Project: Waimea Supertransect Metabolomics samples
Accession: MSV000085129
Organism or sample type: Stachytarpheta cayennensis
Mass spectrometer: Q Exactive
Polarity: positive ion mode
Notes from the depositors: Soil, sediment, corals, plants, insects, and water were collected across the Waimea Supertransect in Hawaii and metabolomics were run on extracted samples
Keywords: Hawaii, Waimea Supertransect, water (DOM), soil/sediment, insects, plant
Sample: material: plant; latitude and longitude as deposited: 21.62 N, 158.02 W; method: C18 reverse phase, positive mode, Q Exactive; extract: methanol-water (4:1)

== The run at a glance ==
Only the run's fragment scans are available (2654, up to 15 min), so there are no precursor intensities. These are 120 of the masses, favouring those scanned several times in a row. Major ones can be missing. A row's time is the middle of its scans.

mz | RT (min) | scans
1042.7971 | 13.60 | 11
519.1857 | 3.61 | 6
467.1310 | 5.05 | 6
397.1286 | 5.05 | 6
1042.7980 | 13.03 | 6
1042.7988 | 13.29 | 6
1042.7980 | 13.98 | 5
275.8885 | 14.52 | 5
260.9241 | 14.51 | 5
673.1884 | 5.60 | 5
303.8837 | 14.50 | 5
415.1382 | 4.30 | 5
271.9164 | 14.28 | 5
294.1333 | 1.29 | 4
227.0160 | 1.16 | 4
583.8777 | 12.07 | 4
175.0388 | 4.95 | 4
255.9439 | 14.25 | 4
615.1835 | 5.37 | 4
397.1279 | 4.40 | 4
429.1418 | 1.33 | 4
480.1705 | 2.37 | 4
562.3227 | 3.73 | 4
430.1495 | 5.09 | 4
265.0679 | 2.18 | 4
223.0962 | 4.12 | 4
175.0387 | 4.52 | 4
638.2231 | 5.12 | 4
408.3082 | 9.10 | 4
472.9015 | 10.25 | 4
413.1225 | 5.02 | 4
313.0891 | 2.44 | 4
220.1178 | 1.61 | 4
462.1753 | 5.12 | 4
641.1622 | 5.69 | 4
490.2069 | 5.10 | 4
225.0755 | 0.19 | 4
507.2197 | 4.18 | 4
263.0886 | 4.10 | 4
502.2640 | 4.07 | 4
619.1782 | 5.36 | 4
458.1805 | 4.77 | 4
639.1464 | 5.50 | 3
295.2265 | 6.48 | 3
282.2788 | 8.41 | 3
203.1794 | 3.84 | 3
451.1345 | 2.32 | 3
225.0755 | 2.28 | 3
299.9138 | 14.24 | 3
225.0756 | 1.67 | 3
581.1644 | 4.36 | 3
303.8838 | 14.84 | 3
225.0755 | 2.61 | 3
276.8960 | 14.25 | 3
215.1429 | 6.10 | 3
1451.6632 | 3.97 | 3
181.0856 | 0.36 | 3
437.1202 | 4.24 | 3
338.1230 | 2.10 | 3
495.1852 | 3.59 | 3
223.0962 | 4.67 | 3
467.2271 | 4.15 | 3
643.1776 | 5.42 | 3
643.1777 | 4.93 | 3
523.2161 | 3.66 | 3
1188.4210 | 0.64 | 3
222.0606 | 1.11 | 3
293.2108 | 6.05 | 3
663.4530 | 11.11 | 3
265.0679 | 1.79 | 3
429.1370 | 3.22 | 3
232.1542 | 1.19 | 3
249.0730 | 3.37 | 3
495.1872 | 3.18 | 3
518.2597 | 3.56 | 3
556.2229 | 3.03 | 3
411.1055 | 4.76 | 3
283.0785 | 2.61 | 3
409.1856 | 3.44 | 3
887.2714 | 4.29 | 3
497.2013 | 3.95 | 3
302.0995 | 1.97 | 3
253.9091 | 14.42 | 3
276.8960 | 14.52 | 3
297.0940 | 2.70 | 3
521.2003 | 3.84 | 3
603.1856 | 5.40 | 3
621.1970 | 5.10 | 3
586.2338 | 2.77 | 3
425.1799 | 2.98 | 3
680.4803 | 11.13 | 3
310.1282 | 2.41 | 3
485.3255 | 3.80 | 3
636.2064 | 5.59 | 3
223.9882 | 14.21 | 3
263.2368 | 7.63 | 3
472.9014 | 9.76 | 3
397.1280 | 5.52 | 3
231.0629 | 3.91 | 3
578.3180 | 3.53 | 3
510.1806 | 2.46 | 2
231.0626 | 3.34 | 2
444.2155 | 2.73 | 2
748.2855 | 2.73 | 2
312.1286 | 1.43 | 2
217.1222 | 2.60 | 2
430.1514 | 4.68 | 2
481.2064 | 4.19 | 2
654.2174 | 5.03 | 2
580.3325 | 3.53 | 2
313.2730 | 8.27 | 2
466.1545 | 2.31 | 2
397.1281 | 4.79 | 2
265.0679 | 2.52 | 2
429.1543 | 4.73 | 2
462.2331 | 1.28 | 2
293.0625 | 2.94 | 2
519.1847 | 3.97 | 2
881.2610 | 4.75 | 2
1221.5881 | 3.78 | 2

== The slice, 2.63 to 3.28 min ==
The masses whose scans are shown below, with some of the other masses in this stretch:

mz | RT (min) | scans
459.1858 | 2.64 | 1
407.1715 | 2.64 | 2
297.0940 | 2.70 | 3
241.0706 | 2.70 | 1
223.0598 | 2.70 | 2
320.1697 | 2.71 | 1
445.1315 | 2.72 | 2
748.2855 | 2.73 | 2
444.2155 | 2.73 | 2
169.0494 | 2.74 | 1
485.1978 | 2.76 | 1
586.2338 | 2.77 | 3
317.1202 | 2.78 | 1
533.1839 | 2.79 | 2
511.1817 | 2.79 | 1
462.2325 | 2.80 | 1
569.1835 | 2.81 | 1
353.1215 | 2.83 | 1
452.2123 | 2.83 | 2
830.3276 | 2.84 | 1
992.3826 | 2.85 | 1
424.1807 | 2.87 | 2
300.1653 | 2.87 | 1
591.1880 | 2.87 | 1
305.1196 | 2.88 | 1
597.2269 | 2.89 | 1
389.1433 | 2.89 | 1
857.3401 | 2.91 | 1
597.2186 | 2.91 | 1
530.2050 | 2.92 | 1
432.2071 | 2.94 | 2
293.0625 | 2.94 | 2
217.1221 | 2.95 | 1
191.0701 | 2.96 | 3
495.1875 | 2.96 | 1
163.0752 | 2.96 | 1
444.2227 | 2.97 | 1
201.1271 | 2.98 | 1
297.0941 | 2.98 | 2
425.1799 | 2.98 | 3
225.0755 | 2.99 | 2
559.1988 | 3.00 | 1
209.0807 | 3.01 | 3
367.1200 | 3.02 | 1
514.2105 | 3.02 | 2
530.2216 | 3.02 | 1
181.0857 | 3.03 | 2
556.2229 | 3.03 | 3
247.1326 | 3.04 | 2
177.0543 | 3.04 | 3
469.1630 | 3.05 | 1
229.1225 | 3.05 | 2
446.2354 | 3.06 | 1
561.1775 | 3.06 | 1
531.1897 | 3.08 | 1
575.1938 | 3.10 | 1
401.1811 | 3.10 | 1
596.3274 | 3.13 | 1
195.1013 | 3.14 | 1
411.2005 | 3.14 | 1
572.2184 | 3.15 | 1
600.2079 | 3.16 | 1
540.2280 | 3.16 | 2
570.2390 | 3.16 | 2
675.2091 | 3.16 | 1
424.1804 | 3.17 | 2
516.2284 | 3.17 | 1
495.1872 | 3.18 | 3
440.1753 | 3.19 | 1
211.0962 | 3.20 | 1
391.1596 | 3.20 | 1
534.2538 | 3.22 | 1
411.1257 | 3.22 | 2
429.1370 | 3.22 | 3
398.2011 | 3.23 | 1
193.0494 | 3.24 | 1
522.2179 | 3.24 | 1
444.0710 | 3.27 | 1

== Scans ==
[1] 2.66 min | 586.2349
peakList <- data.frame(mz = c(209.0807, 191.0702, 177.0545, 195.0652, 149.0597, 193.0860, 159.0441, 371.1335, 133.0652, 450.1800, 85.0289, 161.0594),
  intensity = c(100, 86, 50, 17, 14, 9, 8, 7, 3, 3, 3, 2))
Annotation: Fragment formulas: 209.0807 C11H13O4+, 191.0702 C11H11O3+, 177.0545 C10H9O3+. Ion C23H40NO16+, likely [M+NH4]+ of C23H36O16; structure open. Likely class: Prenol lipids.
Candidates for C23H36O16 [M+NH4]+, with the chance of each: COC(=O)C1=COC(OC2OC(COC3OC(CO)C(O)C(O)C3O)C(O)C(O)C2O)C2C(C)(O)CCC12O (12%); COC(=O)C1=COC(OC2OC(COC3OC(CO)C(O)C(O)C3O)C(O)C(O)C2O)C2C(C)C(O)CC12O (6%); none of these (82%)

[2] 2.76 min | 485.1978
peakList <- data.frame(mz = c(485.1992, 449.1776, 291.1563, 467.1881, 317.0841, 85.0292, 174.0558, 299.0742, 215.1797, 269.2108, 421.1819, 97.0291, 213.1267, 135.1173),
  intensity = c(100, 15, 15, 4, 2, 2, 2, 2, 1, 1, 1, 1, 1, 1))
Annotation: Mass differences fit H2O to 467.1881, 2 H2O to 449.1776. Fragments: 467.1881 C21H32NaO10+, 317.0841 C11H18NaO9+, 291.1563 C15H24NaO4+, 85.0292 C4H5O2+. Ion C21H34NaO11+, likely [M+Na]+ of C21H34O11; structure open.

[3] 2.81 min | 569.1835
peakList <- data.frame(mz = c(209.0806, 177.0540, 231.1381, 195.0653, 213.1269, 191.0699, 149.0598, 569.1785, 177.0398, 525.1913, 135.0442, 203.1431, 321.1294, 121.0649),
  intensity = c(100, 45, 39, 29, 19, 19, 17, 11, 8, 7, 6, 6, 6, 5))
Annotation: Unassigned.

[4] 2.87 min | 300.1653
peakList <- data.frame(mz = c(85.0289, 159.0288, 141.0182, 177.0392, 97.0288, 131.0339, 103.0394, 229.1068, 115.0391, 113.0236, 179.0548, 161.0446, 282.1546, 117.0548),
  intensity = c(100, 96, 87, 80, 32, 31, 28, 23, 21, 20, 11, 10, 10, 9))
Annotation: Fragments with one fitting formula: 97.0288 C5H5O2+, 85.0289 C4H5O2+.

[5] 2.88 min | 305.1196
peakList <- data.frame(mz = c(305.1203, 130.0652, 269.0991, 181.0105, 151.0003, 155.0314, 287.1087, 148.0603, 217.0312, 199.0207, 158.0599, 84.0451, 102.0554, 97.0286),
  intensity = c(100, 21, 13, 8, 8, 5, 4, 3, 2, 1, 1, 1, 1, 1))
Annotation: Mass differences fit H2O to 287.1087, 2 H2O to 269.0991.

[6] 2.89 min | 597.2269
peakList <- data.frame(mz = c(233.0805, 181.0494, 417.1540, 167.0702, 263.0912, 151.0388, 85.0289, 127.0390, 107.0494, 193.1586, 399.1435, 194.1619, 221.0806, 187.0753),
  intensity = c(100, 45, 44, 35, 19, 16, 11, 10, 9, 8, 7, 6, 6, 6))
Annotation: Fragments with one fitting formula: 127.0390 C6H7O3+, 107.0494 C7H7O+, 85.0289 C4H5O2+.

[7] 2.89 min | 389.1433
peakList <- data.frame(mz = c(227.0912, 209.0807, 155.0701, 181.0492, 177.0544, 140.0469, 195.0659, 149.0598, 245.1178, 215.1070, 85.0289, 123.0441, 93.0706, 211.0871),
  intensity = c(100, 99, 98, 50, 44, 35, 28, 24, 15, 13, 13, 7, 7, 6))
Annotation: Mass differences fit C6H10O5 to 227.0912, C6H12O6 to 209.0807. [M+H]+ of C17H24O10; a weak lead is COc1cc(C(=O)CCOC2OC(CO)C(O)C(O)C2O)cc(OC)c1O or something close to it.
Candidates for C17H24O10 [M+H]+, with the chance of each: COc1cc(C(=O)CCOC2OC(CO)C(O)C(O)C2O)cc(OC)c1O (21%); none of these (79%)

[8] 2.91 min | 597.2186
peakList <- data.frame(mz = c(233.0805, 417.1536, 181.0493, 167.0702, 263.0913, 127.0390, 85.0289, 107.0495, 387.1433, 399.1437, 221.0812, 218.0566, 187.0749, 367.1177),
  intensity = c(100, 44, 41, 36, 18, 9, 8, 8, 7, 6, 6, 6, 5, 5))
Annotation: Peaks explained: 417.1536 C22H25O8+, 233.0805 C13H13O4+, 181.0493 C9H9O4+, 167.0702 C9H11O3+. [M+H]+ of C28H36O14; a weak lead is COc1cc(C(=O)C2COC(c3cc(OC)c(OC4OC(CO)C(O)C(O)C4O)c(OC)c3)C2CO)cc(OC)c1O or something close to it.

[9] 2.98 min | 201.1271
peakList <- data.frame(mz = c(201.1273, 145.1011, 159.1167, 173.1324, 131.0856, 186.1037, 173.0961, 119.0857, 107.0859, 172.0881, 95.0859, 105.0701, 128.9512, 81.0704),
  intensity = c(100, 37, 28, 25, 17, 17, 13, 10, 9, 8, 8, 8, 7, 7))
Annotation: Mass differences fit CO to 173.1324, C2H4 to 173.0961, C2H2O to 159.1167. The ion is C14H17O+. A better scan would help confirm this.

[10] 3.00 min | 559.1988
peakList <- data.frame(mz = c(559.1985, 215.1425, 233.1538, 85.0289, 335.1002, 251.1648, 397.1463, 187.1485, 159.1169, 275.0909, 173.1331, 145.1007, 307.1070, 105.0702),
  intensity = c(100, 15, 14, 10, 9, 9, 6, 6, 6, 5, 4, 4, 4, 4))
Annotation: Mass differences fit C6H10O5 to 397.1463. Fragments with one fitting formula: 173.1331 C13H17+, 159.1169 C12H15+, 105.0702 C8H9+, 85.0289 C4H5O2+.

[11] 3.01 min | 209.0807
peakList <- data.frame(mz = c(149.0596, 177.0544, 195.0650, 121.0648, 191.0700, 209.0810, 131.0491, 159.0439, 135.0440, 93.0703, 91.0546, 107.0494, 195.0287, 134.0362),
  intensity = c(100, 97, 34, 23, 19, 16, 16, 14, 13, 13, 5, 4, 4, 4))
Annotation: Fragments: 195.0650 C10H11O4+, 191.0700 C11H11O3+, 177.0544 C10H9O3+, 149.0596 C9H9O2+, 131.0491 C9H7O+, 121.0648 C8H9O+. The ion is C11H13O4+.

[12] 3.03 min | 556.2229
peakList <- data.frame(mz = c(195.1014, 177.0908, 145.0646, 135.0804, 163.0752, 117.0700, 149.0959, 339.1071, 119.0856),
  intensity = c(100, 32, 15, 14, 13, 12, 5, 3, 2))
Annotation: Best ion formula, uncertain: C22H38NO15+. A better scan would help confirm this.

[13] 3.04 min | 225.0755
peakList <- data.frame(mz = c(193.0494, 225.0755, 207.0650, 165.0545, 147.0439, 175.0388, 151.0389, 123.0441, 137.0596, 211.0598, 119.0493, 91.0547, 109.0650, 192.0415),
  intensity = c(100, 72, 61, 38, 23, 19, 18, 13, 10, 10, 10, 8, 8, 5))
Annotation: Fragments: 207.0650 C11H11O4+, 193.0494 C10H9O4+, 165.0545 C9H9O3+. Ion C11H13O5+, likely [M+H]+ of C11H12O5; structure open.
Candidates for C11H12O5 [M+H]+, with the chance of each: COC1OC(=O)c2c(O)c(C)c(O)c(C)c21 (in silico) (7%); COC(=O)C1=COC2OCC34OC3CC1C24 (6%); COC(=O)c1c(C)cc(=O)c(O)c(O)c1C (4%); none of these (83%)

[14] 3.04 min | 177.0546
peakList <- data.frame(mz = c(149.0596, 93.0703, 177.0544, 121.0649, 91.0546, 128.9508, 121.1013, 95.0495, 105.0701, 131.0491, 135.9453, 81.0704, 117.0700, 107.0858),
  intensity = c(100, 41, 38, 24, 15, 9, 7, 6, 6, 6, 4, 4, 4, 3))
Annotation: The ion is C10H9O3+.

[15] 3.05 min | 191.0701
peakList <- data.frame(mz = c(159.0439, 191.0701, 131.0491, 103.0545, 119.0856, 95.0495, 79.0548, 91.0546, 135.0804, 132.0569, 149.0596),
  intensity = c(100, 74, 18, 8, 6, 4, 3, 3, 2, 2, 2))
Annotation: Level 3: related to the [M+H-H2O]+ ion of Sinapyl alcohol, COc1cc(C=CCO)cc(OC)c1O, with -H2 (-2.0157 Da). That gives C11H11O3+. The link is tentative.

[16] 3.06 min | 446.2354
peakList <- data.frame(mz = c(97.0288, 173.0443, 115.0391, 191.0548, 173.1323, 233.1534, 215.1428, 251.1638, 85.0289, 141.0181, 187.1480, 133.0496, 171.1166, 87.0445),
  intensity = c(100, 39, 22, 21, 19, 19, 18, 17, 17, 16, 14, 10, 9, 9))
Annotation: Fragments with one fitting formula: 173.1323 C13H17+, 133.0496 C5H9O4+, 115.0391 C5H7O3+, 97.0288 C5H5O2+, 85.0289 C4H5O2+.

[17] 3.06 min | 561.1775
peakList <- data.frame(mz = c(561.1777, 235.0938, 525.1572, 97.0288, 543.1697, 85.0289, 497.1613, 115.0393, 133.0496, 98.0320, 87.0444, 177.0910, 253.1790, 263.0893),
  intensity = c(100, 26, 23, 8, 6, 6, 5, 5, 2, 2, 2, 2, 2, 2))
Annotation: Mass differences fit 2 H2O to 525.1572, CH2O2 + H2O to 497.1613. Fragments with one fitting formula: 133.0496 C5H9O4+, 115.0393 C5H7O3+, 97.0288 C5H5O2+, 87.0444 C4H7O2+, 85.0289 C4H5O2+.

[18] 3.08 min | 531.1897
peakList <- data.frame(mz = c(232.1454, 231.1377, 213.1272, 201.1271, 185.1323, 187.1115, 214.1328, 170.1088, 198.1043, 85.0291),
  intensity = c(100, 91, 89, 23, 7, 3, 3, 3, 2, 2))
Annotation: Tentative formulas, best first: C20H35O16+, score 0.33.

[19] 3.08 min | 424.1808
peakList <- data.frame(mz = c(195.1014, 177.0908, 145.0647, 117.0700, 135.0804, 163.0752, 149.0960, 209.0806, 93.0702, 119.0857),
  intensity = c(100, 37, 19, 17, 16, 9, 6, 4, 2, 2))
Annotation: Peaks explained: 195.1014 C11H15O3+, 177.0908 C11H13O2+, 145.0647 C10H9O+, 117.0700 C9H9+. Best ion formula, uncertain: C17H30NO11+.

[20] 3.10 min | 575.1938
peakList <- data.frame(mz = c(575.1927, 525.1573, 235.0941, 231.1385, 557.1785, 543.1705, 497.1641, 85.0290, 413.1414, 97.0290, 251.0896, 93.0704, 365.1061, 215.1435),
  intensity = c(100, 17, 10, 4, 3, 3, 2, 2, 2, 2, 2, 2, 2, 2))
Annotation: Mass differences fit C6H10O5 to 413.1414, C12H20O10 to 251.0896. Assigned ions: 235.0941 C11H16NaO4+, 231.1385 C15H19O2+. Best ion formula, uncertain: C23H36NaO15+.

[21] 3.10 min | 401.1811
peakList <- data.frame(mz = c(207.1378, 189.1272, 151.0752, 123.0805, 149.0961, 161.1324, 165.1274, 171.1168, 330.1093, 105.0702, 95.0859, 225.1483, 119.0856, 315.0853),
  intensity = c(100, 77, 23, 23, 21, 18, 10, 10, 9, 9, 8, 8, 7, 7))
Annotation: Assigned product ions: 207.1378 C13H19O2+, 189.1272 C13H17O+, 151.0752 C9H11O2+, 123.0805 C8H11O+. Ion C19H29O9+, likely [M+H]+ of C19H28O9; structure open.

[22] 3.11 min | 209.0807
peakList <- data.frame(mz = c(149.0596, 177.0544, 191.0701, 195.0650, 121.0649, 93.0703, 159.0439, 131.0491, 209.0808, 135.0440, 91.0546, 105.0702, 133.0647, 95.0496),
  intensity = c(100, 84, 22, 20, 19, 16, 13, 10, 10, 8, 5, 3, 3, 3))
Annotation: Assigned product ions: 195.0650 C10H11O4+, 191.0701 C11H11O3+, 177.0544 C10H9O3+, 149.0596 C9H9O2+, 121.0649 C8H9O+, 93.0703 C7H9+. The ion is C11H13O4+.

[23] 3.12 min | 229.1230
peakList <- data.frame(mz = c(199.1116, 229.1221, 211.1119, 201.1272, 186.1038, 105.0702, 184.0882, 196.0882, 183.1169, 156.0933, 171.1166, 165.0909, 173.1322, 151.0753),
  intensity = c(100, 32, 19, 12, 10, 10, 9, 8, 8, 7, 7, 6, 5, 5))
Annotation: Fragments: 211.1119 C15H15O+, 201.1272 C14H17O+, 199.1116 C14H15O+, 105.0702 C8H9+. The ion is C15H17O2+.

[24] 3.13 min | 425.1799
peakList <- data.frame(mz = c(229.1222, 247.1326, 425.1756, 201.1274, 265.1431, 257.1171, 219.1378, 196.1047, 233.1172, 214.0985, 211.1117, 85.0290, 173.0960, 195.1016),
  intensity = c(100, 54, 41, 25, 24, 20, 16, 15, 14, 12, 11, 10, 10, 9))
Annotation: Ion C21H29O9+, likely [M+H]+ of C21H28O9; structure open.

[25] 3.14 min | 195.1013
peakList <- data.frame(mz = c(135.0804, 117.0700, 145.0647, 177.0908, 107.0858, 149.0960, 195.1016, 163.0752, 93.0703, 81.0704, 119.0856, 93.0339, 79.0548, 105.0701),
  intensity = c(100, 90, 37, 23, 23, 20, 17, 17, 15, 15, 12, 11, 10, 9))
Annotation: Assigned ions: 177.0908 C11H13O2+, 149.0960 C10H13O+, 145.0647 C10H9O+, 135.0804 C9H11O+, 117.0700 C9H9+, 107.0858 C8H11+. The ion is C11H15O3+.

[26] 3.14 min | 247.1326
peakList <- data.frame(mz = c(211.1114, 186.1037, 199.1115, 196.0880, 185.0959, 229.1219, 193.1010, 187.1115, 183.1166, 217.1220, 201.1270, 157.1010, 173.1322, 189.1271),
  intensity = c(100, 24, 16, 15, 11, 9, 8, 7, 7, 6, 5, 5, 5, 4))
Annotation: Assigned ions: 211.1114 C15H15O+, 199.1115 C14H15O+. The ion is C15H19O3+.

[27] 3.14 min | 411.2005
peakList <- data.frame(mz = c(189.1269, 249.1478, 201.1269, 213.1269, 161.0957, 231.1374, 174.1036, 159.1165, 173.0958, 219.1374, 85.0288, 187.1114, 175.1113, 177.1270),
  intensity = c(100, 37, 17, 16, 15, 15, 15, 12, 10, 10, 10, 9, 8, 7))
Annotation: Mass differences fit C6H10O5 to 249.1478, C6H12O6 to 231.1374. Peaks explained: 249.1478 C15H21O3+, 213.1269 C15H17O+, 201.1269 C14H17O+, 189.1269 C13H17O+. Ion C21H31O8+, likely [M+H]+ of C21H30O8; structure open.

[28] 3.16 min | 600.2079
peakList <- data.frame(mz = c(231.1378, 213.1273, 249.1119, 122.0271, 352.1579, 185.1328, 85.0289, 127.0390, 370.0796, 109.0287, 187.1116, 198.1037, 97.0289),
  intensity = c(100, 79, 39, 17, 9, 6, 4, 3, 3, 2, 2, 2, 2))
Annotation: Assigned ions: 352.1579 C18H26NO4S+, 249.1119 C14H17O4+, 231.1378 C15H19O2+, 213.1273 C15H17O+, 185.1328 C14H17+, 122.0271 C3H8NO2S+. Best ion formula, uncertain: C27H38NO12S+.

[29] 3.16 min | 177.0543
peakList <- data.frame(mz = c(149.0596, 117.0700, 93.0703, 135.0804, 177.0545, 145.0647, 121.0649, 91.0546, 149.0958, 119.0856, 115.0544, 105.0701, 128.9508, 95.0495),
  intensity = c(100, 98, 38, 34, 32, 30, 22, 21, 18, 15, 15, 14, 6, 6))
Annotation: Assigned ions: 149.0596 C9H9O2+, 93.0703 C7H9+. The ion is C10H9O3+.

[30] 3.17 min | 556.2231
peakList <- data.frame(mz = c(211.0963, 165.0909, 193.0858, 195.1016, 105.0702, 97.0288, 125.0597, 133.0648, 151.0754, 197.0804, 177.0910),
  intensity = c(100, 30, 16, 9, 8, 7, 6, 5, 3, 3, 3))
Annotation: Best ion formula, uncertain: C22H38NO15+. This ion alone may not settle the call.

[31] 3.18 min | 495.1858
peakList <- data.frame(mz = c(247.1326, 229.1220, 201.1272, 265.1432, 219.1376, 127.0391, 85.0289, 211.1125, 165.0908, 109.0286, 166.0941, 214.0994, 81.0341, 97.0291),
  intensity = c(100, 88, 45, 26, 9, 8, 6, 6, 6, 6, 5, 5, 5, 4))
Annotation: Fragments: 247.1326 C15H19O3+, 229.1220 C15H17O2+, 201.1272 C14H17O+. Ion C24H31O11+; neutral C24H30O11, RDBE 10; structure open.

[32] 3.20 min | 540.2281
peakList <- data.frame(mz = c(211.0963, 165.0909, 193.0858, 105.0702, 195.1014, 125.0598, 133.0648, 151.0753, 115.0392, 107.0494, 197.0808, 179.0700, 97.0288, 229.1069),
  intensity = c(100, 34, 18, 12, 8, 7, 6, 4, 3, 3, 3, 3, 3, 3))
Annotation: Ion C22H38NO14+, likely [M+NH4]+ of C22H34O14; structure open. Likely class: Prenol lipids.

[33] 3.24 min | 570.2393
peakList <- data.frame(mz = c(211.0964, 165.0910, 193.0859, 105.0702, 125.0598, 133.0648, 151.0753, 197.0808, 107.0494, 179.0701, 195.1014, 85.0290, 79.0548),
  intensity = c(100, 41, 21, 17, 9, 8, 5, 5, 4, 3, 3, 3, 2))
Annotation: Fragment formulas: 211.0964 C11H15O4+, 193.0859 C11H13O3+, 165.0910 C10H13O2+. Ion C23H40NO15+, likely [M+NH4]+ of C23H36O15; structure open.

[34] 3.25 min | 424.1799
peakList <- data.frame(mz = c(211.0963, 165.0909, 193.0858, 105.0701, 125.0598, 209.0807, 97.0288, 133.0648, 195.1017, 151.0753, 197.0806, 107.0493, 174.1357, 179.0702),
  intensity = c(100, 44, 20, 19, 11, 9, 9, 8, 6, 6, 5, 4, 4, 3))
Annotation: Assigned product ions: 211.0963 C11H15O4+, 209.0807 C11H13O4+, 193.0858 C11H13O3+, 165.0909 C10H13O2+, 125.0598 C7H9O2+, 105.0701 C8H9+. Best ion formula, uncertain: C17H30NO11+.

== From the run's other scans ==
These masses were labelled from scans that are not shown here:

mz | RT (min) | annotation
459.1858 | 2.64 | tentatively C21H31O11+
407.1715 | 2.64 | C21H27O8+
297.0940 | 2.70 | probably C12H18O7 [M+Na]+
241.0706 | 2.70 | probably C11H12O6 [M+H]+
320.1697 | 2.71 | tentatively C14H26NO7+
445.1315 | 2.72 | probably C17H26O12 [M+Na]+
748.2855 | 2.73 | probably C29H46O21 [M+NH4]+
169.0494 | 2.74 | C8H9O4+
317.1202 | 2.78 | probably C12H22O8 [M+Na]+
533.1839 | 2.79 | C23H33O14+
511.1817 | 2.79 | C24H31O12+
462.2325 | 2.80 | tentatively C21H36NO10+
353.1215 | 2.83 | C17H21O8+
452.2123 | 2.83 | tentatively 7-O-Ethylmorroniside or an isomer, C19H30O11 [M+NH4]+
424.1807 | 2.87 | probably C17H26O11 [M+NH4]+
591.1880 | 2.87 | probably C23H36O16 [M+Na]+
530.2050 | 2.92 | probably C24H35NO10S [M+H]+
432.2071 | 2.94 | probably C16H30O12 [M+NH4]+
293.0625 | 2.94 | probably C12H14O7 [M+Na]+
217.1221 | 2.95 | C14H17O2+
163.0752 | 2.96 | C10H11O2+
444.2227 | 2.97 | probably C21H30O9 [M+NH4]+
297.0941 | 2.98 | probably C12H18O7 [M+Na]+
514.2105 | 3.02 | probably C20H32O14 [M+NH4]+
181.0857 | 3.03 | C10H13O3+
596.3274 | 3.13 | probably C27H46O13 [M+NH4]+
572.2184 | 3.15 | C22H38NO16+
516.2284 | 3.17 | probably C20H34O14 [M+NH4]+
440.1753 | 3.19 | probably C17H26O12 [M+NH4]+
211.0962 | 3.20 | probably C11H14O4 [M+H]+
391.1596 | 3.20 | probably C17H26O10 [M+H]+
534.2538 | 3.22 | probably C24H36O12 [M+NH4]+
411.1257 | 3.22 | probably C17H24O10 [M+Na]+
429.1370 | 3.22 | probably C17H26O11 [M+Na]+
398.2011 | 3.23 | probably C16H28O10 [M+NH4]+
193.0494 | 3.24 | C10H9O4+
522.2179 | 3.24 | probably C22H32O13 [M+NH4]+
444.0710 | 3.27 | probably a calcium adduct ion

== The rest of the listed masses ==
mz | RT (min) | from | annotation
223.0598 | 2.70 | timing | probably [M+H-H2O]+ of the molecule that gives 241.0706 (C11H12O6)
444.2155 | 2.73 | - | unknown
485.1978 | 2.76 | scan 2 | probably C21H34O11 [M+Na]+
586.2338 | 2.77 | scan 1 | probably C23H36O16 [M+NH4]+
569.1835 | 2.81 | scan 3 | unknown
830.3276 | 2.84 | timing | probably [2M+NH4]+ of the molecule that gives 424.1807 (C17H26O11)
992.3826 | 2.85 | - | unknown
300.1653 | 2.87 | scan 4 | unknown
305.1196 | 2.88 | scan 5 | unknown
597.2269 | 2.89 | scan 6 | unknown
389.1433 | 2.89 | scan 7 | tentatively COc1cc(C(=O)CCOC2OC(CO)C(O)C(O)C2O)cc(OC)c1O or an isomer, C17H24O10 [M+H]+
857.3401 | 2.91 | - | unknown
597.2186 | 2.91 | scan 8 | tentatively COc1cc(C(=O)C2COC(c3cc(OC)c(OC4OC(CO)C(O)C(O)C4O)c(OC)c3)C2CO)cc(OC)c1O or an isomer, C28H36O14 [M+H]+
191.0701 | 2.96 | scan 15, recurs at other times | C11H11O3+ (perhaps background, or a peak's tail)
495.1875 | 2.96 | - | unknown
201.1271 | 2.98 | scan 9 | probably C14H17O+
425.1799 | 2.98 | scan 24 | probably C21H28O9 [M+H]+
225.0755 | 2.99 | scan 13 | probably C11H12O5 [M+H]+
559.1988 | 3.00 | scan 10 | unknown
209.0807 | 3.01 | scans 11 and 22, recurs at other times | C11H13O4+ (perhaps background, or a peak's tail)
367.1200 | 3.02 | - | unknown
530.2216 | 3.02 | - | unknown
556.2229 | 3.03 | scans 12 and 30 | tentatively C22H38NO15+
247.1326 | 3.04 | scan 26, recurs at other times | C15H19O3+ (perhaps background, or a peak's tail)
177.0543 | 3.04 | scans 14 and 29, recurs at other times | C10H9O3+ (perhaps background, or a peak's tail)
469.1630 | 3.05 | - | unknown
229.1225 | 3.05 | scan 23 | C15H17O2+
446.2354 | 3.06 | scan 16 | unknown
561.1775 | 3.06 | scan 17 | unknown
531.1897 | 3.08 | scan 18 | unknown
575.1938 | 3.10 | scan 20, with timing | probably [M+Na]+ of the molecule that gives 570.2390 (C23H36O15)
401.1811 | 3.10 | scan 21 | probably C19H28O9 [M+H]+
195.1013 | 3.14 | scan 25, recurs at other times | C11H15O3+ (perhaps background, or a peak's tail)
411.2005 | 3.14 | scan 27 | probably C21H30O8 [M+H]+
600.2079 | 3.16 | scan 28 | tentatively C27H38NO12S+
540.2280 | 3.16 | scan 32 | probably C22H34O14 [M+NH4]+
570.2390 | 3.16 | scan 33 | probably C23H36O15 [M+NH4]+
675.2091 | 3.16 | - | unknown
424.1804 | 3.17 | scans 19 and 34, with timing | probably [M+NH4]+ of the molecule that gives 429.1370 (C17H26O11)
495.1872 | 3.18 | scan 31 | C24H31O11+

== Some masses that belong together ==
- At 2.70 min, 2 masses probably come from one molecule, C11H12O6: 241.0706 [M+H]+ and 223.0598 [M+H-H2O]+.
- At 2.87 min, 2 masses probably come from one molecule, C17H26O11: 424.1807 [M+NH4]+ and 830.3276 [2M+NH4]+.
- At 3.16 min, 2 masses probably come from one molecule, C23H36O15: 570.2390 [M+NH4]+ and 575.1938 [M+Na]+.
- At 3.22 min, 2 masses probably come from one molecule, C17H26O11: 429.1370 [M+Na]+ and 424.1804 [M+NH4]+.